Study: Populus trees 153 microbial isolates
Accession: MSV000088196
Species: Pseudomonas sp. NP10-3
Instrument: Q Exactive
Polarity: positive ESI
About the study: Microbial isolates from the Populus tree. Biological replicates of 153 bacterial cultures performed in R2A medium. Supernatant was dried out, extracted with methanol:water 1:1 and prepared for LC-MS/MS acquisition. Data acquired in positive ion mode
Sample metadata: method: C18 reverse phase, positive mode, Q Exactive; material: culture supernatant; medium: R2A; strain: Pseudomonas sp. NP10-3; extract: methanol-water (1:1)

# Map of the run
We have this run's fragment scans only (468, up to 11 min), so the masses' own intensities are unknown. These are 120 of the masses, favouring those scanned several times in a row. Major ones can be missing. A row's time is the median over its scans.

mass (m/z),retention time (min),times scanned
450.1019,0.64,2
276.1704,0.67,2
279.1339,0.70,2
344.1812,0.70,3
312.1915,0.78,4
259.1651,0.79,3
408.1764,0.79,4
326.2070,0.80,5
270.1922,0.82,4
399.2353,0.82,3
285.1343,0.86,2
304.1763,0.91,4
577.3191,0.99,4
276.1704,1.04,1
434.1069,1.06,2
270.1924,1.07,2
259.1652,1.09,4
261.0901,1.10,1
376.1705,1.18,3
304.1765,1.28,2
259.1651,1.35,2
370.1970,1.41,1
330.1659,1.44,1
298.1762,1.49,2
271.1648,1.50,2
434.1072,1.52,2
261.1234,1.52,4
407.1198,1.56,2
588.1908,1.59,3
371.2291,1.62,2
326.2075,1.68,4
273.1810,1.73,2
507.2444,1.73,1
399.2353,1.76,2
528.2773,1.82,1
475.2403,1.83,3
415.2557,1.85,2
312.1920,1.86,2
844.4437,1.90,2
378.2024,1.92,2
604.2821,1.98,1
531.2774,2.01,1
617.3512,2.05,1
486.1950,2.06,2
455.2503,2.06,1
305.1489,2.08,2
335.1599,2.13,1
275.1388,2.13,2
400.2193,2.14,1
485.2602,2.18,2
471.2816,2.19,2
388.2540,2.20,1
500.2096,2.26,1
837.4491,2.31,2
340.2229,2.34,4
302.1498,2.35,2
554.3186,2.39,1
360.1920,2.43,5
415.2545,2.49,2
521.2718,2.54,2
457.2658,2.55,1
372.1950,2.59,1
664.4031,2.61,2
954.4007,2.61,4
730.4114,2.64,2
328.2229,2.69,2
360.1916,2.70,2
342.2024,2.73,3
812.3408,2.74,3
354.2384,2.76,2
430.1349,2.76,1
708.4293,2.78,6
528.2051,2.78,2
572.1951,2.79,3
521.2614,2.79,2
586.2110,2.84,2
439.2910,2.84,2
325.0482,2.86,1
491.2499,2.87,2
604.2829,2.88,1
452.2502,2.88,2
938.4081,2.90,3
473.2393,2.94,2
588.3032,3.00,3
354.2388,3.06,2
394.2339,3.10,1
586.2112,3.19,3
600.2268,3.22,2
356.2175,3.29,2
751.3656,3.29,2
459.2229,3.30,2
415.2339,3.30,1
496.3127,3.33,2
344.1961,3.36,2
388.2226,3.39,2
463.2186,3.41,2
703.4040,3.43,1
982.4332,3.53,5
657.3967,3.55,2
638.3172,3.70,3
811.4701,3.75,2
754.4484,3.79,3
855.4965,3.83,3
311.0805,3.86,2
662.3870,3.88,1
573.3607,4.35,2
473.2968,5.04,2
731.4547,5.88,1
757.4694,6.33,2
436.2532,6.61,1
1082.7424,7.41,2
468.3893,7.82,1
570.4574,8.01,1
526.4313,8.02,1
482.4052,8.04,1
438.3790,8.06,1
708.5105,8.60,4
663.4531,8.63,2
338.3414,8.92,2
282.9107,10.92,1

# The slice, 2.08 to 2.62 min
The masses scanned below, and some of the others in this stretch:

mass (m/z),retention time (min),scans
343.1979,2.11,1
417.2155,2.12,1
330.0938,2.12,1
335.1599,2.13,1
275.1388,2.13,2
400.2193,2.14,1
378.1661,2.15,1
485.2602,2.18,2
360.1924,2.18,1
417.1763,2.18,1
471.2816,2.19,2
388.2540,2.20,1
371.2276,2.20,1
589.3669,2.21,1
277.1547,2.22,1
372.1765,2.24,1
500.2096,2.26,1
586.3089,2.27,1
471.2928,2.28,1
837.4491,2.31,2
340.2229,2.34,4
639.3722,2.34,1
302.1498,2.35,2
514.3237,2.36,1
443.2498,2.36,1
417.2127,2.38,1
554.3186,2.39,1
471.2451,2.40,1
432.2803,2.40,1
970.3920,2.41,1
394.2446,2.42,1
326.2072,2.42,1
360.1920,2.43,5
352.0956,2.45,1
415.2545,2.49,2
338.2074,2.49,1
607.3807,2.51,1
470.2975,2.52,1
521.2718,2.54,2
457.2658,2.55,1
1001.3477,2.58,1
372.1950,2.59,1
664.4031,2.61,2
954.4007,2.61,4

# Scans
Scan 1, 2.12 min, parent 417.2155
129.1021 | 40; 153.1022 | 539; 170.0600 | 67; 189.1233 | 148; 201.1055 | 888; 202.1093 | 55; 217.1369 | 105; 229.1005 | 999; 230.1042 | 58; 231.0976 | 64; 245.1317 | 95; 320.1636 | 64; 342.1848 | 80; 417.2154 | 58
Ion C18H33N4O5S+, likely [M+H]+ of C18H32N4O5S; structure open. Likely class: Polypeptides.
Possible structures for C18H32N4O5S [M+H]+ (probability):
- CSCCC(NC(=O)C1CCCN1)C(=O)NC(CC(C)C)C(=O)NCC(=O)O (in silico), p=0.12
- none of these, p=0.88
Fragment ions:
- 417.2154: C18H33N4O5S+ precursor
- 342.1848: C16H28N3O3S+ (C2H5NO2 lost)
- 320.1636: C13H26N3O4S+ (C5H7NO lost)
- 245.1317: C11H21N2O2S+
- 231.0976: C9H15N2O5+
- 217.1369: C10H21N2OS+
- 201.1055: C9H17N2OS+
- 189.1233: C8H17N2O3+
- 153.1022: C8H13N2O+

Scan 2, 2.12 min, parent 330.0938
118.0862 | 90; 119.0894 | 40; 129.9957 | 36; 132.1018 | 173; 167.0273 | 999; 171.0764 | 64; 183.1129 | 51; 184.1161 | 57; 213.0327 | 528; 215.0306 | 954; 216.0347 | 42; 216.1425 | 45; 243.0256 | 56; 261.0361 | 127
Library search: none. Ranked ion formulas (unconfirmed): C13H20N3O3S2+, score 0.30. Fragments with one fitting formula: 171.0764 C7H11N2O3+, 132.1018 C6H14NO2+, 118.0862 C5H12NO2+.

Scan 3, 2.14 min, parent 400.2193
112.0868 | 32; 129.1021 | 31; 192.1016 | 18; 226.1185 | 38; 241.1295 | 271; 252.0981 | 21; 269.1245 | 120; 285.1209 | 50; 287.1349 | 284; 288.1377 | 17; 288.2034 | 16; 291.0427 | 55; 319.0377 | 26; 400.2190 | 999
Best ion formula, uncertain: C17H30N5O6+. This ion alone may not settle the call.
Fragment ions:
- 400.2190: C17H30N5O6+ precursor
- 288.2034: C12H26N5O3+
- 287.1349: C11H19N4O5+
- 285.1209: C13H19NO6+•
- 269.1245: C11H17N4O4+
- 252.0981: C11H14N3O4+
- 241.1295: C10H17N4O3+
- 226.1185: C10H16N3O3+
- 192.1016: C11H14NO2+
- 129.1021: C6H13N2O+
- 112.0868: C5H10N3+

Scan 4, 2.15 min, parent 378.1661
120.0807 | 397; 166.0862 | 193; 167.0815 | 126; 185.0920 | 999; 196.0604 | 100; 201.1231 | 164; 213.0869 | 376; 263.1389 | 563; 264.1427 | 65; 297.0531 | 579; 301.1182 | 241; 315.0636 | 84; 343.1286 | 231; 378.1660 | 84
[M+H]+ of C18H23N3O6; a weak lead is Asp-Pro-Phe, NC(CC(=O)O)C(=O)N1CCCC1C(=O)NC(Cc1ccccc1)C(=O)O or something close to it. Likely class: Polypeptides.
Fragment ions:
- 378.1660: C18H24N3O6+ precursor
- 343.1286: C18H19N2O5+ (H2O + NH3 lost)
- 301.1182: C16H17N2O4+ (C2H7NO2 lost)
- 263.1389: C14H19N2O3+
- 213.0869: C9H13N2O4+
- 201.1231: C9H17N2O3+
- 196.0604: C9H10NO4+
- 185.0920: C8H13N2O3+
- 167.0815: C8H11N2O2+
- 166.0862: C9H12NO2+
- 120.0807: C8H10N+

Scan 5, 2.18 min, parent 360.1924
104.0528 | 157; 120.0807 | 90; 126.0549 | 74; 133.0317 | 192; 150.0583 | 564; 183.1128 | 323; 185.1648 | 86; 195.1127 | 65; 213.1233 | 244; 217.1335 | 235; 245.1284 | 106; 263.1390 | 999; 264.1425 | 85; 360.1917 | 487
[M+H]+ of C19H25N3O4; a weak lead is Pro-Pro-Phe, O=C(O)C(Cc1ccccc1)NC(=O)C1CCCN1C(=O)C1CCCN1 or something close to it. Likely class: Polypeptides.
Fragment ions:
- 360.1917: C19H26N3O4+ precursor
- 263.1390: C14H19N2O3+ (C5H7NO lost)
- 245.1284: C14H17N2O2+
- 217.1335: C13H17N2O+
- 213.1233: C10H17N2O3+
- 195.1127: C10H15N2O2+
- 185.1648: C10H21N2O+
- 183.1128: C9H15N2O2+
- 126.0549: C6H8NO2+
- 120.0807: C8H10N+

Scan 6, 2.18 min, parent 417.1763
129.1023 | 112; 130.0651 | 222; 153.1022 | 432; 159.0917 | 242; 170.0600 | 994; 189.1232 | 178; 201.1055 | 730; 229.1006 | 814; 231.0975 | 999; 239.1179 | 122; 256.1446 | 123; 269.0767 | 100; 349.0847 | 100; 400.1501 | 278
[M+H]+ of C20H24N4O6; a weak lead is NC(Cc1c[nH]c2ccccc12)C(=O)N1CCCC1C(=O)NC(CC(=O)O)C(=O)O or something close to it. Likely class: Carboxylic acids and derivatives.
Possible structures for C20H24N4O6 [M+H]+ (probability):
- NC(Cc1c[nH]c2ccccc12)C(=O)N1CCCC1C(=O)NC(CC(=O)O)C(=O)O, p=0.37
- none of these, p=0.63
Fragment ions:
- 400.1501: C20H22N3O6+ (NH3 lost)
- 269.0767: C11H13N2O6+
- 256.1446: C15H18N3O+
- 239.1179: C15H15N2O+
- 231.0975: C9H15N2O5+
- 229.1006: C18H13+
- 189.1232: C8H17N2O3+
- 170.0600: C11H8NO+
- 159.0917: C10H11N2+
- 153.1022: C8H13N2O+
- 130.0651: C9H8N+
- 129.1023: C6H13N2O+

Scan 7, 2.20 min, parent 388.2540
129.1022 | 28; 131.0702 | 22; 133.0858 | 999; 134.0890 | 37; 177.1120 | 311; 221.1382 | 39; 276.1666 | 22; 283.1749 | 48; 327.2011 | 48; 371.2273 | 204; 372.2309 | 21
[M+NH4]+ of C16H34O9: Octaethylene glycol, OCCOCCOCCOCCOCCOCCOCCOCCO. Likely class: Organooxygen compounds.
Possible structures for C16H34O9 [M+NH4]+ (probability):
- Octaethylene glycol, OCCOCCOCCOCCOCCOCCOCCOCCO, p=0.92
- none of these, p=0.08
Fragment ions:
- 371.2273: C16H35O9+ (NH3 lost)
- 327.2011: C14H31O8+ (piece *OCCOCCOCCOCCOCCOCCOCCO)
- 283.1749: C12H27O7+ (piece *OCCOCCOCCOCCOCCOCCO)
- 177.1120: C8H17O4+ (piece *CCOCCOCCOCCO)
- 133.0858: C6H13O3+ (piece *CCOCCOCCO)

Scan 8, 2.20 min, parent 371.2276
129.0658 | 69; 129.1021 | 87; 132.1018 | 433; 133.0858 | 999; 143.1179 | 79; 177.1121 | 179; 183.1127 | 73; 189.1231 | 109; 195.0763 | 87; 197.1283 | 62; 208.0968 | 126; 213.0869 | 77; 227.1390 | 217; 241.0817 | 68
Comes out with scan 7, and the two masses fit one molecule, C16H34O9, as [M+NH4]+ there and [M+H]+ here. So this ion is probably C16H35O9+.
Fragment ions:
- 177.1121: C8H17O4+
- 133.0858: C6H13O3+

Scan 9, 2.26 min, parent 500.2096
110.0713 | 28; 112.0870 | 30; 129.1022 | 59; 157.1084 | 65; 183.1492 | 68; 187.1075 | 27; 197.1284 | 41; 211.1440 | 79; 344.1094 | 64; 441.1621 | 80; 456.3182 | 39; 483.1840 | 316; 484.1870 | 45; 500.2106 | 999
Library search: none. Ranked ion formulas (unconfirmed): C28H27FN5O3+, score 0.12; C22H35ClN5O4S+, score 0.10. Neutral losses: NH3 to 483.1840. Fragments with one fitting formula: 157.1084 C6H13N4O+, 129.1022 C6H13N2O+, 112.0870 C5H10N3+, 110.0713 C5H8N3+.

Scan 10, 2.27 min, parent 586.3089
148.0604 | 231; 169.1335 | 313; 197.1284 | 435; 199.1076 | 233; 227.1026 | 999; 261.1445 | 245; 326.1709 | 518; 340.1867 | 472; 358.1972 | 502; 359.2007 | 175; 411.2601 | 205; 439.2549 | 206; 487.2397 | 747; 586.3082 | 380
Ion C26H44N5O10+, likely [M+H]+ of C26H43N5O10; structure open. Likely class: Polypeptides.
Fragment ions:
- 586.3082: C26H44N5O10+ precursor
- 487.2397: C21H35N4O9+ (C5H9NO lost)
- 358.1972: C16H28N3O6+
- 340.1867: C16H26N3O5+
- 326.1709: C15H24N3O5+
- 261.1445: C11H21N2O5+
- 227.1026: C10H15N2O4+
- 199.1076: C9H15N2O3+
- 197.1284: C10H17N2O2+
- 169.1335: C9H17N2O+
- 148.0604: C5H10NO4+

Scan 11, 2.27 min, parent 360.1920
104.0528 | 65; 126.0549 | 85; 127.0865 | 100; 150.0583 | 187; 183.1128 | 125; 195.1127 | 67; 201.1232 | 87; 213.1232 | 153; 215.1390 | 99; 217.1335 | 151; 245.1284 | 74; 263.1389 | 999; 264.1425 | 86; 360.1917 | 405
[M+H]+ of C19H25N3O4; a weak lead is Pro-Pro-Phe, O=C(O)C(Cc1ccccc1)NC(=O)C1CCCN1C(=O)C1CCCN1 or something close to it. Likely class: Polypeptides.
Fragment ions:
- 360.1917: C19H26N3O4+ precursor
- 263.1389: C14H19N2O3+ (C5H7NO lost)
- 245.1284: C14H17N2O2+
- 217.1335: C13H17N2O+
- 215.1390: C10H19N2O3+
- 213.1232: C10H17N2O3+
- 201.1232: C9H17N2O3+
- 195.1127: C10H15N2O2+
- 183.1128: C9H15N2O2+
- 127.0865: C6H11N2O+
- 126.0549: C6H8NO2+

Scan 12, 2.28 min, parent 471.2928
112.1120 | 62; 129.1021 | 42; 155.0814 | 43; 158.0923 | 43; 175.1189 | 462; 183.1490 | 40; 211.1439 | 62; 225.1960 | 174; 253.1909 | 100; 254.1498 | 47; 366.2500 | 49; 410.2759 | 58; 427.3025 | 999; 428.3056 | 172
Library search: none. Formula: undetermined. Neutral losses: CO2 to 427.3025. Fragments with one fitting formula: 112.1120 C7H14N+.

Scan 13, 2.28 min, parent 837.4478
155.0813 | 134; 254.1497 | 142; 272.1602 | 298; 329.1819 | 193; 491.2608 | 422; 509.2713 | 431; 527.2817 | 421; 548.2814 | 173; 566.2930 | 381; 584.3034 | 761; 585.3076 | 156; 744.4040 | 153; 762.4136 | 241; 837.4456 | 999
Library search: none. Formula: undetermined. Fragments with one fitting formula: 155.0813 C7H11N2O2+.

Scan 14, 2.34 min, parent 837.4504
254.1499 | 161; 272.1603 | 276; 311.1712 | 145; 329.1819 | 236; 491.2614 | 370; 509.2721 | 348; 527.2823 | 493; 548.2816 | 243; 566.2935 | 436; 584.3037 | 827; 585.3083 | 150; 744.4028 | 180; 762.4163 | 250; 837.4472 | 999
Best ion formula, uncertain: C42H61N8O10+. This ion alone may not settle the call.
Fragment ions:
- 837.4472: C42H61N8O10+ precursor
- 762.4163: C40H56N7O8+ (C2H5NO2 lost)
- 584.3037: C25H42N7O9+
- 566.2935: C25H40N7O8+
- 548.2816: C25H38N7O7+
- 527.2823: C23H39N6O8+
- 509.2721: C23H37N6O7+
- 272.1603: C12H22N3O4+
- 254.1499: C12H20N3O3+

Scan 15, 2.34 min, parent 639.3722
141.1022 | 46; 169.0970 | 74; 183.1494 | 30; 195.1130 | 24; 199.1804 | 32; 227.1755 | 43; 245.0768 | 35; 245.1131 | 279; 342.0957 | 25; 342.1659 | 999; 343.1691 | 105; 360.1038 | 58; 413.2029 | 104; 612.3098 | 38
Ion C30H51N6O9+, likely [M+H]+ of C30H50N6O9; structure open. Likely class: Polypeptides.
Fragment ions:
- 413.2029: C18H29N4O7+
- 360.1038: C13H18N3O9+
- 342.1659: C15H24N3O6+
- 245.1131: C10H17N2O5+
- 227.1755: C12H23N2O2+
- 169.0970: C8H13N2O2+
- 141.1022: C7H13N2O+

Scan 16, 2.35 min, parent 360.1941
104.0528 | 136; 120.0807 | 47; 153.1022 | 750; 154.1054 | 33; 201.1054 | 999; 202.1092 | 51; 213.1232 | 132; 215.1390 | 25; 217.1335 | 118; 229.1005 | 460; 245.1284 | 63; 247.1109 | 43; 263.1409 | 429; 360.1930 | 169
Ion C16H30N3O4S+, likely [M+H]+ of C16H29N3O4S; structure open.
Fragment ions:
- 360.1930: C16H30N3O4S+ precursor
- 247.1109: C10H19N2O3S+
- 245.1284: C14H17N2O2+
- 229.1005: C10H17N2O2S+
- 217.1335: C13H17N2O+
- 213.1232: C10H17N2O3+
- 201.1054: C9H17N2OS+
- 153.1022: C8H13N2O+
- 120.0807: C8H10N+
- 104.0528: C4H10NS+

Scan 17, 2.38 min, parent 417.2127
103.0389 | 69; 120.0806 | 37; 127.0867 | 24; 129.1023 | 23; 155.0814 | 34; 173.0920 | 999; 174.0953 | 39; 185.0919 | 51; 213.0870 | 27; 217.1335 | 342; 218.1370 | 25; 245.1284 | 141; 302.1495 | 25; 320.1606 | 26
[M+H]+ of C21H28N4O5; a weak lead is O=C(O)CNC(=O)C1CCCN1C(=O)C(Cc1ccccc1)NC(=O)C1CCCN1 or something close to it.
Fragment ions:
- 245.1284: C14H17N2O2+
- 217.1335: C13H17N2O+
- 185.0919: C8H13N2O3+
- 173.0920: C7H13N2O3+
- 103.0389: C4H7O3+

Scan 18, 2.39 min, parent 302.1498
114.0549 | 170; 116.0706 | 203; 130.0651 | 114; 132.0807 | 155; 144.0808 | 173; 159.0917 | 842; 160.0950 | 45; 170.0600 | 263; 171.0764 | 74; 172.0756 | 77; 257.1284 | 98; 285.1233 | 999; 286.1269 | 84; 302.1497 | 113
C16H19N3O3, [M+H]+: trp-pro or an isomer (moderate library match). NC(Cc1c[nH]c2ccccc12)C(=O)N1CCCC1C(=O)O.
Fragment ions:
- 302.1497: C16H20N3O3+ precursor
- 285.1233: C16H17N2O3+ (NH3 lost)
- 257.1284: C15H17N2O2+ (CH3NO lost)
- 170.0600: C11H8NO+
- 159.0917: C10H11N2+
- 144.0808: C10H10N+
- 132.0807: C9H10N+

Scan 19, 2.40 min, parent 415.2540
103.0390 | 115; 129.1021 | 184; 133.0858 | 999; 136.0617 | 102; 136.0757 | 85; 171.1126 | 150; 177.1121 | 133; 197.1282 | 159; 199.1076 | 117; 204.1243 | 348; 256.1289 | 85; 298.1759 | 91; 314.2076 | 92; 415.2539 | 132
Best ion formula, uncertain: C19H35N4O6+. This scan alone may not settle the call.
Possible structures for C19H34N4O6 [M+H]+ (probability):
- CC(C)C(NC(=O)C(NC(=O)C1CCCN1C(=O)C(N)C(C)O)C(C)C)C(=O)O (in silico), p=0.11
- none of these, p=0.89
Fragment ions:
- 415.2539: C19H35N4O6+ precursor
- 314.2076: C15H28N3O4+
- 298.1759: C14H24N3O4+
- 256.1289: C11H18N3O4+
- 199.1076: C9H15N2O3+
- 197.1282: C10H17N2O2+
- 177.1121: C8H17O4+
- 171.1126: C8H15N2O2+
- 136.0757: C8H10NO+
- 133.0858: C6H13O3+
- 129.1021: C6H13N2O+
- 103.0390: C4H7O3+

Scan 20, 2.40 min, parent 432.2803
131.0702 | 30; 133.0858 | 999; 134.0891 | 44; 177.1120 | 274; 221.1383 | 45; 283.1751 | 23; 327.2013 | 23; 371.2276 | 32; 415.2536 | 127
[M+NH4]+ of C18H38O10: Nonaethylene glycol, OCCOCCOCCOCCOCCOCCOCCOCCOCCO. Likely class: Organooxygen compounds.
Possible structures for C18H38O10 [M+NH4]+ (probability):
- Nonaethylene glycol, OCCOCCOCCOCCOCCOCCOCCOCCOCCO, p=0.92
- none of these, p=0.08
Fragment ions:
- 415.2536: C18H39O10+ (NH3 lost)
- 221.1383: C10H21O5+ (piece *CCOCCOCCOCCOCCO)
- 177.1120: C8H17O4+ (piece *CCOCCOCCOCCO)
- 133.0858: C6H13O3+ (piece *CCOCCOCCO)

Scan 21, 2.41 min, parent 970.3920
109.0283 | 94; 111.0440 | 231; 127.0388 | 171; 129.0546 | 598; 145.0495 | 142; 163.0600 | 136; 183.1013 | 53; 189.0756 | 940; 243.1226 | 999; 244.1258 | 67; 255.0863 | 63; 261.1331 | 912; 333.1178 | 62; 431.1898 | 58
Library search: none. Formula: undetermined. Fragments with one fitting formula: 129.0546 C6H9O3+, 127.0388 C6H7O3+, 111.0440 C6H7O2+, 109.0283 C6H5O2+.

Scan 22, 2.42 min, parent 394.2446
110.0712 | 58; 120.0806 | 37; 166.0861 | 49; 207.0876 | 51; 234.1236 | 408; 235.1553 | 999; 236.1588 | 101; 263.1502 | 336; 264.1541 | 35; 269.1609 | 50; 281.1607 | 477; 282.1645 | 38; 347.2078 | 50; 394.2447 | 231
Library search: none. Ranked ion formulas (unconfirmed): C19H32N5O4+, score 0.75. If right, neutral C19H31N5O4, [M+H]+. Assuming C19H32N5O4+: fragment formulas: 347.2078 C18H27N4O3+, 281.1607 C13H21N4O3+, 269.1609 C12H21N4O3+, 263.1502 C13H19N4O2+, 235.1553 C12H19N4O+, 234.1236 C12H16N3O2+, 207.0876 C9H11N4O2+, 166.0861 C9H12NO2+, 110.0712 C5H8N3+.

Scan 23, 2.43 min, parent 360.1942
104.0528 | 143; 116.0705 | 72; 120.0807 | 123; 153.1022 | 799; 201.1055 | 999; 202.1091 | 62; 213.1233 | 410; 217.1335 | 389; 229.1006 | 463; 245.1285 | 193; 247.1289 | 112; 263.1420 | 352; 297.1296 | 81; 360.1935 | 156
Ion C16H30N3O4S+, likely [M+H]+ of C16H29N3O4S; structure open.
Fragment ions:
- 360.1935: C16H30N3O4S+ precursor
- 263.1420: C11H23N2O3S+ (C5H7NO lost)
- 245.1285: C14H17N2O2+
- 229.1006: C10H17N2O2S+
- 217.1335: C13H17N2O+
- 213.1233: C10H17N2O3+
- 201.1055: C9H17N2OS+
- 153.1022: C8H13N2O+
- 120.0807: C8H10N+
- 116.0705: C5H10NO2+
- 104.0528: C4H10NS+

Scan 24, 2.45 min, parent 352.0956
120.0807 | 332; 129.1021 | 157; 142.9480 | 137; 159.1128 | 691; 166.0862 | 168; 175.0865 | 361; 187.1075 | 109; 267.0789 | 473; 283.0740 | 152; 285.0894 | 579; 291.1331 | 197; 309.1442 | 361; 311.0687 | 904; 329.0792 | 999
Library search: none. Formula: undetermined. Fragments with one fitting formula: 129.1021 C6H13N2O+, 120.0807 C8H10N+. Often a marker: 120.0807 (phenylalanine immonium); isomers are possible.

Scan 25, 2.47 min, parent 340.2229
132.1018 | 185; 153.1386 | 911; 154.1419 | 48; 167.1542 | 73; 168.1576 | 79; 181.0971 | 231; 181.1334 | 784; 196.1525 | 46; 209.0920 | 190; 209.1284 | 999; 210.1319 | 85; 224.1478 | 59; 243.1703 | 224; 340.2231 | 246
Ion C17H30N3O4+, likely [M+H]+ of C17H29N3O4; structure open.
Fragment ions:
- 340.2231: C17H30N3O4+ precursor
- 243.1703: C12H23N2O3+ (C5H7NO lost)
- 209.1284: C11H17N2O2+
- 209.0920: C10H13N2O3+
- 181.1334: C10H17N2O+
- 181.0971: C9H13N2O2+
- 167.1542: C10H19N2+
- 153.1386: C9H17N2+
- 132.1018: C6H14NO2+

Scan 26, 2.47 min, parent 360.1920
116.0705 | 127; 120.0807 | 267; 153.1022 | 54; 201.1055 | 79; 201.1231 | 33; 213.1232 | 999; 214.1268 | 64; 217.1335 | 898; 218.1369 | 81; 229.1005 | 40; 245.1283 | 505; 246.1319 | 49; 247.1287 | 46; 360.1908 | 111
[M+H]+ of C19H25N3O4; probably Phe-Pro-Pro, NC(Cc1ccccc1)C(=O)N1CCCC1C(=O)N1CCCC1C(=O)O or a near isomer.
Fragment ions:
- 360.1908: C19H26N3O4+ precursor
- 245.1283: C14H17N2O2+
- 229.1005: C18H13+
- 217.1335: C13H17N2O+
- 213.1232: C10H17N2O3+
- 153.1022: C8H13N2O+
- 120.0807: C8H10N+
- 116.0705: C5H10NO2+

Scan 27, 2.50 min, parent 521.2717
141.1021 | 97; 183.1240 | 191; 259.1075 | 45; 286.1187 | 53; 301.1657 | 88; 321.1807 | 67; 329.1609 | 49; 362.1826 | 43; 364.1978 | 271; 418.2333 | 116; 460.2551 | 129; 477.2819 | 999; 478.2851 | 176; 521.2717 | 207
Best ion formula, uncertain: C24H37N6O7+.
Fragment ions:
- 521.2717: C24H37N6O7+ precursor
- 477.2819: C23H37N6O5+ (CO2 lost)
- 460.2551: C23H34N5O5+ (CH3NO2 lost)
- 418.2333: C22H32N3O5+
- 364.1978: C17H26N5O4+
- 362.1826: C17H24N5O4+
- 321.1807: C17H25N2O4+
- 286.1187: C15H16N3O3+
- 259.1075: C14H15N2O3+
- 183.1240: C8H15N4O+
- 141.1021: C7H13N2O+

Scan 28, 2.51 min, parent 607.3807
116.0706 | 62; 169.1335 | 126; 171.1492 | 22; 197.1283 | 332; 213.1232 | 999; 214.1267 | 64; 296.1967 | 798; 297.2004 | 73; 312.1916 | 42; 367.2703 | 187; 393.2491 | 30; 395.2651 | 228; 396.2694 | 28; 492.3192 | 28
[M+H]+ of C30H50N6O7; a weak lead is CC(C)C(NC(=O)C1CCCN1)C(=O)NC(C(=O)NC(C(=O)N1CCCC1C(=O)N1CCCC1C(=O)O)C(C)C)C(C)C or something close to it. Likely class: Polypeptides.
Fragment ions:
- 395.2651: C20H35N4O4+
- 312.1916: C15H26N3O4+
- 296.1967: C15H26N3O3+
- 213.1232: C10H17N2O3+
- 197.1283: C10H17N2O2+
- 169.1335: C9H17N2O+
- 116.0706: C5H10NO2+

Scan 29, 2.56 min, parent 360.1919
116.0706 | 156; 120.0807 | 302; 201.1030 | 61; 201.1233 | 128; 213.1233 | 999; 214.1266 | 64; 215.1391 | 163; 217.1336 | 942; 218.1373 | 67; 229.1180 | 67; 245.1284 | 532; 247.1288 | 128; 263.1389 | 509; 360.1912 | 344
[M+H]+ of C19H25N3O4; a weak lead is Pro-Phe-Pro, O=C(NC(Cc1ccccc1)C(=O)N1CCCC1C(=O)O)C1CCCN1 or something close to it. Likely class: Polypeptides.
Possible structures for C19H25N3O4 [M+H]+ (probability):
- Pro-Phe-Pro, O=C(NC(Cc1ccccc1)C(=O)N1CCCC1C(=O)O)C1CCCN1, p=0.28
- Phe-Pro-Pro, NC(Cc1ccccc1)C(=O)N1CCCC1C(=O)N1CCCC1C(=O)O, p=0.22
- none of these, p=0.50
Fragment ions:
- 360.1912: C19H26N3O4+ precursor
- 263.1389: C14H19N2O3+ (C5H7NO lost)
- 245.1284: C14H17N2O2+
- 229.1180: C10H17N2O4+
- 217.1336: C13H17N2O+
- 215.1391: C10H19N2O3+
- 213.1233: C10H17N2O3+
- 201.1233: C9H17N2O3+
- 201.1030: C12H13N2O+
- 120.0807: C8H10N+
- 116.0706: C5H10NO2+

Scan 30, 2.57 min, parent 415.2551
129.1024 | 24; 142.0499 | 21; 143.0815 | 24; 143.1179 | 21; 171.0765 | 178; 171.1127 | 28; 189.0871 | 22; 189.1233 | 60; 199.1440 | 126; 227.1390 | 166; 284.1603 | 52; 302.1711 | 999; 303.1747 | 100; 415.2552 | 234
Elutes with scan 20, and together they fit one molecule, C18H38O10, as [M+NH4]+ there and [M+H]+ here. Without that clue: Ion C19H35N4O6+, likely [M+H]+ of C19H34N4O6; structure open.
Fragment ions:
- 415.2552: C19H35N4O6+ precursor
- 302.1711: C13H24N3O5+
- 284.1603: C13H22N3O4+
- 227.1390: C11H19N2O3+
- 199.1440: C10H19N2O2+
- 189.1233: C8H17N2O3+
- 171.0765: C7H11N2O3+

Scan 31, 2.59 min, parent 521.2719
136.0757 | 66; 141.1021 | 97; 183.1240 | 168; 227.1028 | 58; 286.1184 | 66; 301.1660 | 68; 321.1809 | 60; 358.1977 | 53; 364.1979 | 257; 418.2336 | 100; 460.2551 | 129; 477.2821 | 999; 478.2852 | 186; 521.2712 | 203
Best ion formula, uncertain: C24H37N6O7+.
Fragment ions:
- 521.2712: C24H37N6O7+ precursor
- 477.2821: C23H37N6O5+ (CO2 lost)
- 460.2551: C23H34N5O5+ (CH3NO2 lost)
- 418.2336: C22H32N3O5+
- 364.1979: C17H26N5O4+
- 358.1977: C16H28N3O6+
- 321.1809: C17H25N2O4+
- 286.1184: C15H16N3O3+
- 227.1028: C10H15N2O4+
- 183.1240: C8H15N4O+
- 141.1021: C7H13N2O+
- 136.0757: C8H10NO+

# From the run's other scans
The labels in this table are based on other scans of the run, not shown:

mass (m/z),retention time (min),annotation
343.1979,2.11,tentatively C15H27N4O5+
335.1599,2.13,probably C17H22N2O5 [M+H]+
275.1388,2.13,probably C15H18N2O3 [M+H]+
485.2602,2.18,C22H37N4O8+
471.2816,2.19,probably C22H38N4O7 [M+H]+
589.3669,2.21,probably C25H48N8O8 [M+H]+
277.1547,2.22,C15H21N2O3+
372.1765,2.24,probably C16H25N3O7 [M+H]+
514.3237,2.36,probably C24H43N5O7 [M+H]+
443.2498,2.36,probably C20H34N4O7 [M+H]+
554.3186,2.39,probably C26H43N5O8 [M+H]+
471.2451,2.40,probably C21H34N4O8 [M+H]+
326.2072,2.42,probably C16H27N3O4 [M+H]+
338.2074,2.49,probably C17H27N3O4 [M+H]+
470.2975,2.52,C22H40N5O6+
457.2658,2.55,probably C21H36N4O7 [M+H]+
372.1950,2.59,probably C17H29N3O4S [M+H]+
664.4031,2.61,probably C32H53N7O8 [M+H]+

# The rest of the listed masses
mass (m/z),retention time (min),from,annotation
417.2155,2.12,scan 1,probably C18H32N4O5S [M+H]+
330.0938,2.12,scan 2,unassigned
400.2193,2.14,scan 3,tentatively C17H30N5O6+
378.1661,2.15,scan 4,"tentatively Asp-Pro-Phe or an isomer, C18H23N3O6 [M+H]+"
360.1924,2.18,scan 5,"tentatively Pro-Pro-Phe or an isomer, C19H25N3O4 [M+H]+"
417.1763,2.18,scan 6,"tentatively NC(Cc1c[nH]c2ccccc12)C(=O)N1CCCC1C(=O)NC(CC(=O)O)C(=O)O or an isomer, C20H24N4O6 [M+H]+"
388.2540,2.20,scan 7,"Octaethylene glycol, C16H34O9 [M+NH4]+, usually a lab contaminant"
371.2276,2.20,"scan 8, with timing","probably [M+H]+ of the molecule that gives 388.2540 (Octaethylene glycol), usually a lab contaminant"
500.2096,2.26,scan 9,unassigned
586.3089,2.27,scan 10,probably C26H43N5O10 [M+H]+
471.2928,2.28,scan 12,unassigned
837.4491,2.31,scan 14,tentatively C42H61N8O10+
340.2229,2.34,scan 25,probably C17H29N3O4 [M+H]+
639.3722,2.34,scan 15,probably C30H50N6O9 [M+H]+
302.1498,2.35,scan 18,"tentatively trp-pro or an isomer, C16H19N3O3 [M+H]+"
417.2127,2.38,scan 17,"tentatively O=C(O)CNC(=O)C1CCCN1C(=O)C(Cc1ccccc1)NC(=O)C1CCCN1 or an isomer, C21H28N4O5 [M+H]+"
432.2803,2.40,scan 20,"Nonaethylene glycol, C18H38O10 [M+NH4]+, usually a lab contaminant"
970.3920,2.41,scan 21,unassigned
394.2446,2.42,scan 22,unassigned
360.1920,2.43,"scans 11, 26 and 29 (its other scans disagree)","likely Phe-Pro-Pro or an isomer, C19H25N3O4 [M+H]+"
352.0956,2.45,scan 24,unassigned
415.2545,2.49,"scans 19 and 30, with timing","probably C19H34N4O6 [M+H]+, though it may just be [M+H]+ of the molecule that gives 432.2803 (Nonaethylene glycol), usually a lab contaminant"
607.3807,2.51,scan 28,"tentatively CC(C)C(NC(=O)C1CCCN1)C(=O)NC(C(=O)NC(C(=O)N1CCCC1C(=O)N1CCCC1C(=O)O)C(C)C)C(C)C or an isomer, C30H50N6O7 [M+H]+"
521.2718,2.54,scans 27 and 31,tentatively C24H37N6O7+
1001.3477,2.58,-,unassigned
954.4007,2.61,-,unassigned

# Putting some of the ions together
- At 2.20 min, 2 masses probably come from one molecule, Octaethylene glycol (C16H34O9), usually a lab contaminant: 388.2540 [M+NH4]+ and 371.2276 [M+H]+.